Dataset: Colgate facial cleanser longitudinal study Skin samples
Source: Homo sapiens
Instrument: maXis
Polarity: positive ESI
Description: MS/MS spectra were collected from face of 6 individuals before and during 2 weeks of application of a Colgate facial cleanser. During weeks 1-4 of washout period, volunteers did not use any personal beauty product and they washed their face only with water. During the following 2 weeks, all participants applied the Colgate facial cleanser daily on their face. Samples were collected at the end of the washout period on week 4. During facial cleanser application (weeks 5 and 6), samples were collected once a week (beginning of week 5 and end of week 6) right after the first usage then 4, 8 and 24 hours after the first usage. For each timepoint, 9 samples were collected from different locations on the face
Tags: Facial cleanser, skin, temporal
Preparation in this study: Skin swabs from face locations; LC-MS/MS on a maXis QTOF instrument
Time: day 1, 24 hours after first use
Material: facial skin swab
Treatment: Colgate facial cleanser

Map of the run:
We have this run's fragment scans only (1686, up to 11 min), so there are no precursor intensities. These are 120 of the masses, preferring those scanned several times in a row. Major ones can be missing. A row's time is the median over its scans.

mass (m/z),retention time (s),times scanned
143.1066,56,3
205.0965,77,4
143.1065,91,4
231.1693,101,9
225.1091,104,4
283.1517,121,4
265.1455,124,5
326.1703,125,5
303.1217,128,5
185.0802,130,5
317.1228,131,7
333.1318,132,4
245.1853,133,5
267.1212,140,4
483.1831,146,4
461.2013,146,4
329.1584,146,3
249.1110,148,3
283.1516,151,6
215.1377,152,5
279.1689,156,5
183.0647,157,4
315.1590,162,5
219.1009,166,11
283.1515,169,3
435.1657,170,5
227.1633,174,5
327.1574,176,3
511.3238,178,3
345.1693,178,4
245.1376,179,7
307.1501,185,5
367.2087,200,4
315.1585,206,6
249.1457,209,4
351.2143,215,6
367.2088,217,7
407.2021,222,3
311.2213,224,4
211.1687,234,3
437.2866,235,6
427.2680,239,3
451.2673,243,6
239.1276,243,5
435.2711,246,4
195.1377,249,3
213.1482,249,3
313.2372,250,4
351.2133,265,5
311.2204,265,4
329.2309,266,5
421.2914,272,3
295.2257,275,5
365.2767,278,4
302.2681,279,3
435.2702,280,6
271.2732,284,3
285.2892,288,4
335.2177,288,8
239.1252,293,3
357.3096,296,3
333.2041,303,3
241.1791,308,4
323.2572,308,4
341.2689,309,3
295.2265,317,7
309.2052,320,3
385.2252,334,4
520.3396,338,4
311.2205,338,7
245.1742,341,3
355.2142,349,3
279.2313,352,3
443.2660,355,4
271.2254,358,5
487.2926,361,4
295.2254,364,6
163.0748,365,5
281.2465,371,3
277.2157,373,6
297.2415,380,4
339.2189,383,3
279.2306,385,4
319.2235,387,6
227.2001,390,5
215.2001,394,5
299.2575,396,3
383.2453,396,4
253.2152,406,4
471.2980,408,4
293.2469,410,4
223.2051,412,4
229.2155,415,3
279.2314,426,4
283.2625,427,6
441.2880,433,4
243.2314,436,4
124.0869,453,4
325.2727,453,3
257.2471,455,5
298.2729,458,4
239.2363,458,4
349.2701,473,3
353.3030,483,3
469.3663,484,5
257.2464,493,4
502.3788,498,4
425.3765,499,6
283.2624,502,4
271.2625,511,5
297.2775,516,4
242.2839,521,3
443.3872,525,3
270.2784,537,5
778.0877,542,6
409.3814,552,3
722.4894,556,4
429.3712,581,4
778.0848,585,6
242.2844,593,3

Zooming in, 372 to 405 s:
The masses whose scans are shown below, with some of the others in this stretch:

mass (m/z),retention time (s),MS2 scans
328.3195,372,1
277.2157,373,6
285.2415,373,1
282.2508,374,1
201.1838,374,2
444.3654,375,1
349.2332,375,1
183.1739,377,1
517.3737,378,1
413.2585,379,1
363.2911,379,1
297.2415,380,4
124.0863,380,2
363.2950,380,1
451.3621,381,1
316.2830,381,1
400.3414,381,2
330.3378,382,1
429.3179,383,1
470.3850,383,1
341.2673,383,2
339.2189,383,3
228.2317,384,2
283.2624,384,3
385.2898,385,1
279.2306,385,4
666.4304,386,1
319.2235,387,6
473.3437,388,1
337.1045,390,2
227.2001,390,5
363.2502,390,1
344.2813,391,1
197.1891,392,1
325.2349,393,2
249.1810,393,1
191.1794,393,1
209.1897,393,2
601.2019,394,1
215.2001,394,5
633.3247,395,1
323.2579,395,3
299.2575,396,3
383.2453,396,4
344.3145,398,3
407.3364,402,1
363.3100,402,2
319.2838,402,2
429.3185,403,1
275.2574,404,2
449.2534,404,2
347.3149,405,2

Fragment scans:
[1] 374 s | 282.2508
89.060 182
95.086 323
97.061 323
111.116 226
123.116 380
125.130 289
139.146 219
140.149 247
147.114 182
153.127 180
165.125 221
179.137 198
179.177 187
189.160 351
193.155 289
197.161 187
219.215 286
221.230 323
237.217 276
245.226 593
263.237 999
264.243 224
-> Ion formula probably C18H33O2+. The selected precursor is its M+1 isotope peak.

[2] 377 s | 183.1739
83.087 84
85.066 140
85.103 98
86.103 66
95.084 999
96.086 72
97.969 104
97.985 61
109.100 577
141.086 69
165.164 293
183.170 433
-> The ion is C12H23O+.
Assigned peaks:
- 85.066 = C5H9O+
- 95.084 = C7H11+
- 109.100 = C8H13+
- 165.164 = C12H21+

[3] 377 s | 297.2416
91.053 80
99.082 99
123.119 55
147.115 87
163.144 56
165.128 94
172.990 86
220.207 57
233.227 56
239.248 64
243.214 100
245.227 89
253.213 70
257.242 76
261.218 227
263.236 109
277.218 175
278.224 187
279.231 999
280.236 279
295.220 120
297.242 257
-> The ion is C18H33O3+.
Assigned peaks:
- 91.053 = C7H7+
- 165.128 = C11H17O+
- 233.227 = C17H29+
- 279.231 = C18H31O2+
- 297.242 = precursor

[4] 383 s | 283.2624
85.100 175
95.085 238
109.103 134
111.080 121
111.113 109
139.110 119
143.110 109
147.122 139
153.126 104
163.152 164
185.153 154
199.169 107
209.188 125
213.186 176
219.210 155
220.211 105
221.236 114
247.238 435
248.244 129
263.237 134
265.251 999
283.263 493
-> The ion is C18H35O2+.
Assigned peaks:
- 95.085 = C7H11+
- 111.080 = C7H11O+
- 139.110 = C9H15O+
- 153.126 = C10H17O+
- 185.153 = C11H21O2+
- 199.169 = C12H23O2+
- 209.188 = C14H25O+
- 213.186 = C13H25O2+
- 219.210 = C16H27+
- 265.251 = C18H33O+
- 283.263 = precursor

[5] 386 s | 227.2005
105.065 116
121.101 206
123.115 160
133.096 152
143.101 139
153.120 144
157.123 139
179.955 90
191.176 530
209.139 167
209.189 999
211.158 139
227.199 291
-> Ion C14H27O2+, likely [M+H]+ of C14H26O2; structure open.
Assigned peaks:
- 121.101 = C9H13+
- 123.115 = C9H15+
- 157.123 = C9H17O2+
- 209.189 = C14H25O+
- 227.199 = precursor
Chance of each structure for C14H26O2 [M+H]+:
- 10-pentyloxecan-2-one, CCCCCC1CCCCCCCC(=O)O1, p=0.27
- 5-butyl-3-hexyloxolan-2-one, CCCCCCC1CC(CCCC)OC1=O, p=0.10
- 5-[(3R,6S)-3,6-dimethyloctyl]oxolan-2-one, CCC(C)CCC(C)CCC1CCC(=O)O1, p=0.08
- none of these, p=0.55

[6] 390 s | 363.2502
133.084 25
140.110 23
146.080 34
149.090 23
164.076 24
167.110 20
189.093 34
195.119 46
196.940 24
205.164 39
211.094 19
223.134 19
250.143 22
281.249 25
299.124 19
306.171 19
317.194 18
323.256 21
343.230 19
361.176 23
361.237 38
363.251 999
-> Ion formula probably C20H36NaO4+. This scan alone may not settle the call.

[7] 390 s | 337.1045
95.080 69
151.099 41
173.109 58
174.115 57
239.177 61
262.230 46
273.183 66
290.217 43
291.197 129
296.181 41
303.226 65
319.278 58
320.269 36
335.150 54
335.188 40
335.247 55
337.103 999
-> Ion formula probably C18H18NaO5+. Another ion of the same compound would help confirm this.

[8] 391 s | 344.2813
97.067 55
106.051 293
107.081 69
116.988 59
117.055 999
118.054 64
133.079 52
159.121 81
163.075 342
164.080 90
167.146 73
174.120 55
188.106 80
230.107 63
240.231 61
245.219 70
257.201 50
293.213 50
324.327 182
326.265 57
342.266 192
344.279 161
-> The ion is C19H38NO4+. This scan alone may not settle the call.
Assigned peaks:
- 117.055 = C5H9O3+
- 163.075 = C10H11O2+
- 240.231 = C15H30NO+
- 344.279 = precursor

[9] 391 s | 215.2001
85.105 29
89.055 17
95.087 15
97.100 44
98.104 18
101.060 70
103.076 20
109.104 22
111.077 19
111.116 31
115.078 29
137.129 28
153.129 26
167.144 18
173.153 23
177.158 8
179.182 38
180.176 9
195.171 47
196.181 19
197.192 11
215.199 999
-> Ion C13H27O2+, likely [M+H]+ of C13H26O2; structure open.

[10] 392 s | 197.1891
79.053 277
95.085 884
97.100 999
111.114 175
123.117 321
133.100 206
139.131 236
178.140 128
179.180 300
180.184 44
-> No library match. Tentative formulas, best first: C13H25O+, score 0.92. Top candidate: [M+H]+ of C13H24O. Under C13H25O+: peaks explained: 179.180 C13H23+, 123.117 C9H15+, 97.100 C7H13+, 95.085 C7H11+.

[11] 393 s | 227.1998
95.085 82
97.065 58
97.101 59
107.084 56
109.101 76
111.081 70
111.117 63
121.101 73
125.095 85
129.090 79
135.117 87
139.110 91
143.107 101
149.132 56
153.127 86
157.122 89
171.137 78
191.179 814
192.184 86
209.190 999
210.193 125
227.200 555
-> [M+H]+ of C14H26O2; a weak lead is delta-Tetradecalactone, CCCCCCCCCC1CCCC(=O)O1 or something close to it.
Assigned peaks:
- 95.085 = C7H11+
- 97.065 = C6H9O+
- 97.101 = C7H13+
- 109.101 = C8H13+
- 111.081 = C7H11O+
- 111.117 = C8H15+
- 121.101 = C9H13+
- 125.095 = C8H13O+
- 129.090 = C7H13O2+
- 143.107 = C8H15O2+
- 149.132 = C11H17+
- 153.127 = C10H17O+
- 157.122 = C9H17O2+
- 171.137 = C10H19O2+
- 191.179 = C14H23+
- 209.190 = C14H25O+
- 227.200 = precursor
Chance of each structure for C14H26O2 [M+H]+:
- delta-Tetradecalactone, CCCCCCCCCC1CCCC(=O)O1, p=0.36
- gamma-Tetradecalactone, CCCCCCCCCCC1CCC(=O)O1, p=0.07
- 8-heptyloxocan-2-one, CCCCCCCC1CCCCCC(=O)O1, p=0.04
- none of these, p=0.53

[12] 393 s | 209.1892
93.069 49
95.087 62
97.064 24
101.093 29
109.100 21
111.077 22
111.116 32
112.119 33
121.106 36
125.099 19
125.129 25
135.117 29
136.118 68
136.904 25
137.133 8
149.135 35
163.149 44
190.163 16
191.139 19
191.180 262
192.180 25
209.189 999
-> Ion C14H25O+, likely [M+H]+ of C14H24O; structure open.
Assigned peaks:
- 93.069 = C7H9+
- 97.064 = C6H9O+
- 109.100 = C8H13+
- 111.116 = C8H15+
- 135.117 = C10H15+
- 191.180 = C14H23+
- 209.189 = precursor

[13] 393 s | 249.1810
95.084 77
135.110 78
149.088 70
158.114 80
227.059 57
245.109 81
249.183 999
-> Comes out with scan 11, and together they fit one molecule, C14H26O2, as [M+H]+ there and [M+Na]+ here. So this ion is probably C14H26NaO2+.

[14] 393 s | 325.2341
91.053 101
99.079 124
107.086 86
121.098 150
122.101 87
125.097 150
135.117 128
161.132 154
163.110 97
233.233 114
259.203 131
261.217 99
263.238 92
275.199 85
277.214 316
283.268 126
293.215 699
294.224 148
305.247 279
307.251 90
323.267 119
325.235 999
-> The ion is C19H33O4+. This scan alone may not settle the call.

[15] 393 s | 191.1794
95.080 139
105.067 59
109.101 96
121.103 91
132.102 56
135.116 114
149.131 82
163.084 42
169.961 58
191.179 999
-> Ion formula probably C14H23+. May be an in-source fragment.

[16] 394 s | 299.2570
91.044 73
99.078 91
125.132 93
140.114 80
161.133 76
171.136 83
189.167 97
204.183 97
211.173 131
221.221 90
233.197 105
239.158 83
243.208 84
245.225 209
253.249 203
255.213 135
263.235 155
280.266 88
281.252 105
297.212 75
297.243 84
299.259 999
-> The ion is C18H35O3+.

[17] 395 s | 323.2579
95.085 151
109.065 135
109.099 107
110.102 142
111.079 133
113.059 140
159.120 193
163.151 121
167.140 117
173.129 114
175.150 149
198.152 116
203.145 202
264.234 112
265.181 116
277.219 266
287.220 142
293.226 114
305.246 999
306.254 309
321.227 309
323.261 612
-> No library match. No formula scored well. Losses from the precursor: H2O to 305.246. Fragments with one fitting formula: 109.065 C7H9O+.

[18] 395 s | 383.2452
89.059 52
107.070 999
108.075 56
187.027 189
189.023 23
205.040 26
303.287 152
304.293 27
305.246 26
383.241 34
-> Likely 2-(2-tetradecoxyethoxy)ethyl hydrogen sulfate, CCCCCCCCCCCCCCOCCOCCOS(=O)(=O)O or a close isomer (C18H38O6S, [M+H]+).
Assigned peaks:
- 89.059 = C4H9O2+
- 107.070 = C4H11O3+
- 187.027 = C4H11O6S+
- 303.287 = C18H39O3+

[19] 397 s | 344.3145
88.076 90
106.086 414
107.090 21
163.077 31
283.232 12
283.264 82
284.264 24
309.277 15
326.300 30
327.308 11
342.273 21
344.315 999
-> Ion C20H42NO3+, likely [M+H]+ of C20H41NO3; structure open. This scan alone may not settle the call.
Assigned peaks:
- 88.076 = C4H10NO+
- 106.086 = C4H12NO2+
- 283.264 = C18H35O2+
- 344.315 = precursor
Chance of each structure for C20H41NO3 [M+H]+:
- N,N-bis(2-hydroxyethyl)hexadecanamide, CCCCCCCCCCCCCCCC(=O)N(CCO)CCO, p=0.12
- none of these, p=0.88

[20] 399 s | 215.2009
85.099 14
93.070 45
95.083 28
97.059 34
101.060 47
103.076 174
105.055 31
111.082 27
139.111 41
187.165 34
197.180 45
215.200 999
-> Ion C13H27O2+, likely [M+H]+ of C13H26O2; structure open.
Assigned peaks:
- 93.070 = C7H9+
- 101.060 = C5H9O2+
- 103.076 = C5H11O2+
- 215.200 = precursor
Chance of each structure for C13H26O2 [M+H]+:
- Ethyl undecanoate, CCCCCCCCCCC(=O)OCC, p=0.43
- Octyl isovalerate, CCCCCCCCOC(=O)CC(C)C, p=0.06
- 6-methylheptyl 3-methylbutanoate, CC(C)CCCCCOC(=O)CC(C)C, p=0.05
- Octyl 2-methylbutyrate, CCCCCCCCOC(=O)C(C)CC, p=0.04
- none of these, p=0.42

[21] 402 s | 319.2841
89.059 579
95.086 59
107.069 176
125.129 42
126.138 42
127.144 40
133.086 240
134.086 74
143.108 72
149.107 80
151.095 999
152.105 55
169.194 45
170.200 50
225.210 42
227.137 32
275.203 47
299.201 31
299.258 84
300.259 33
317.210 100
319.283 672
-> Ion C18H39O4+, likely [M+H]+ of C18H38O4; structure open. Class: Organooxygen compounds.
Assigned peaks:
- 95.086 = C7H11+
- 107.069 = C4H11O3+
- 151.095 = C6H15O4+
- 169.194 = C12H25+
- 319.283 = precursor

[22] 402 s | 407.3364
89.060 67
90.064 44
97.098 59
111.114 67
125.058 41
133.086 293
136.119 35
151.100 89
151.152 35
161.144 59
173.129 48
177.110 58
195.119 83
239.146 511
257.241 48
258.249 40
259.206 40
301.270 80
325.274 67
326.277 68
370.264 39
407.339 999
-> The ion is C22H47O6+.

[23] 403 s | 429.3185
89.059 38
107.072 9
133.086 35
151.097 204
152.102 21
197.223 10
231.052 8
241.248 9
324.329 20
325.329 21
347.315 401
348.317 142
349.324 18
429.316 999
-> Ion C22H46NaO6+, likely [M+Na]+ of C22H46O6; structure open. Another ion of the same compound would help confirm this.
Assigned peaks:
- 151.097 = C6H15O4+
- 347.315 = C20H43O4+
- 429.316 = precursor

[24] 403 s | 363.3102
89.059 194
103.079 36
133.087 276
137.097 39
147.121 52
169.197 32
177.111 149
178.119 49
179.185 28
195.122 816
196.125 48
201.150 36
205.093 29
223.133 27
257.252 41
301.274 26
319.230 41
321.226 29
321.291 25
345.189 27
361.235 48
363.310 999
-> Ion C20H43O5+, likely [M+H]+ of C20H42O5; structure open.
Assigned peaks:
- 137.097 = C9H13O+
- 195.122 = C8H19O5+
- 363.310 = precursor
Chance of each structure for C20H42O5 [M+H]+:
- 3,6,9,12-Tetraoxatetracosan-1-ol, CCCCCCCCCCCCOCCOCCOCCOCCO, p=0.37
- 2-[2-[2-(2-dodecan-2-yloxyethoxy)ethoxy]ethoxy]ethanol, CCCCCCCCCCC(C)OCCOCCOCCOCCO, p=0.07
- none of these, p=0.56

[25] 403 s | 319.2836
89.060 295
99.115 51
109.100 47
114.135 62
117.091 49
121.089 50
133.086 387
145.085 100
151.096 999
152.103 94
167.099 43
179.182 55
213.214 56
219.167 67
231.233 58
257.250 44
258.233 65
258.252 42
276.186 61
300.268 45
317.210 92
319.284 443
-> Ion C18H39O4+, likely [M+H]+ of C18H38O4; structure open. This scan alone may not settle the call.
Assigned peaks:
- 109.100 = C8H13+
- 117.091 = C6H13O2+
- 145.085 = C7H13O3+
- 151.096 = C6H15O4+
- 231.233 = C14H31O2+
- 319.284 = precursor

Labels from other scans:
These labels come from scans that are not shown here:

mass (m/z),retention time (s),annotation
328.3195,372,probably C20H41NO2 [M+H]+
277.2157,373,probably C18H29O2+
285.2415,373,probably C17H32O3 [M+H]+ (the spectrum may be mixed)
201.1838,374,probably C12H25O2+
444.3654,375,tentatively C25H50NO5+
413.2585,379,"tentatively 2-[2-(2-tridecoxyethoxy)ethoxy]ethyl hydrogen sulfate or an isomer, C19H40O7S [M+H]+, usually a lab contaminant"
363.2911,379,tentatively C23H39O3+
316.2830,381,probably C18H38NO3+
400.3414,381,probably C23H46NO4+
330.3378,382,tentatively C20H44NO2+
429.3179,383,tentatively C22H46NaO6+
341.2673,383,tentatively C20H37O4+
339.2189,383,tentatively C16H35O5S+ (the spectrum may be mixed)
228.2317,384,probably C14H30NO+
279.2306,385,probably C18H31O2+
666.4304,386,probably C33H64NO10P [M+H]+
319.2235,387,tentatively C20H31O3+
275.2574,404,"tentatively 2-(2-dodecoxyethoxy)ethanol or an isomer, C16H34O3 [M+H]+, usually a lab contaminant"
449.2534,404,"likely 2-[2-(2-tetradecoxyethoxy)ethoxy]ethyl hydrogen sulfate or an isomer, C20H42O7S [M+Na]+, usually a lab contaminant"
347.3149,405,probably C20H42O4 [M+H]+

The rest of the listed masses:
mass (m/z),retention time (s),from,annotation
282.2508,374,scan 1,perhaps an isotope peak of C18H33O2+
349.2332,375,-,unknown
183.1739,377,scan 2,C12H23O+
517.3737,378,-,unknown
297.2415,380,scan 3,C18H33O3+
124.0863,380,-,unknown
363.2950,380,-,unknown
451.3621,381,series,"likely an ethoxylated polymer, in a series with steps of C2H4O"
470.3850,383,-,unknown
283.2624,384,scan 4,C18H35O2+
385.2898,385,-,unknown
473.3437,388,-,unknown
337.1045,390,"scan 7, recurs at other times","tentatively C18H18NaO5+ (perhaps background, or a peak's tail)"
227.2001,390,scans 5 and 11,"tentatively delta-Tetradecalactone or an isomer, C14H26O2 [M+H]+"
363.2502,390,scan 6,tentatively C20H36NaO4+
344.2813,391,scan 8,probably C19H38NO4+
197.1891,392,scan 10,unknown
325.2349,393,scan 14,probably C19H33O4+
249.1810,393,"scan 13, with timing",probably [M+Na]+ of the molecule that gives 227.2001 (tentatively delta-Tetradecalactone or an isomer)
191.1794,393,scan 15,tentatively C14H23+
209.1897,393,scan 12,probably C14H24O [M+H]+
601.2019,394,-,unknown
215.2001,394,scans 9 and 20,probably C13H26O2 [M+H]+
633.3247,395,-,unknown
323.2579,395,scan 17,unknown
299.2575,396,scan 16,probably C18H35O3+
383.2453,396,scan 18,"likely 2-(2-tetradecoxyethoxy)ethyl hydrogen sulfate or an isomer, C18H38O6S [M+H]+, usually a lab contaminant"
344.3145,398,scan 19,probably C20H41NO3 [M+H]+
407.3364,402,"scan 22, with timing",probably [M+H]+ of the molecule that gives 429.3185 (C22H46O6)
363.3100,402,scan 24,"probably C20H42O5 [M+H]+, in a PEG-type series, so probably a contaminant"
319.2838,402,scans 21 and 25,"probably C18H38O4 [M+H]+, in a PEG-type series, so probably a contaminant"
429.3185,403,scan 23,probably C22H46O6 [M+Na]+

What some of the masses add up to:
- At 390 s, 2 masses probably come from one molecule, tentatively delta-Tetradecalactone or an isomer (C14H26O2): 227.2001 [M+H]+ and 249.1810 [M+Na]+.
- At 403 s, 2 masses probably come from one molecule, C22H46O6: 429.3185 [M+Na]+ and 407.3364 [M+H]+.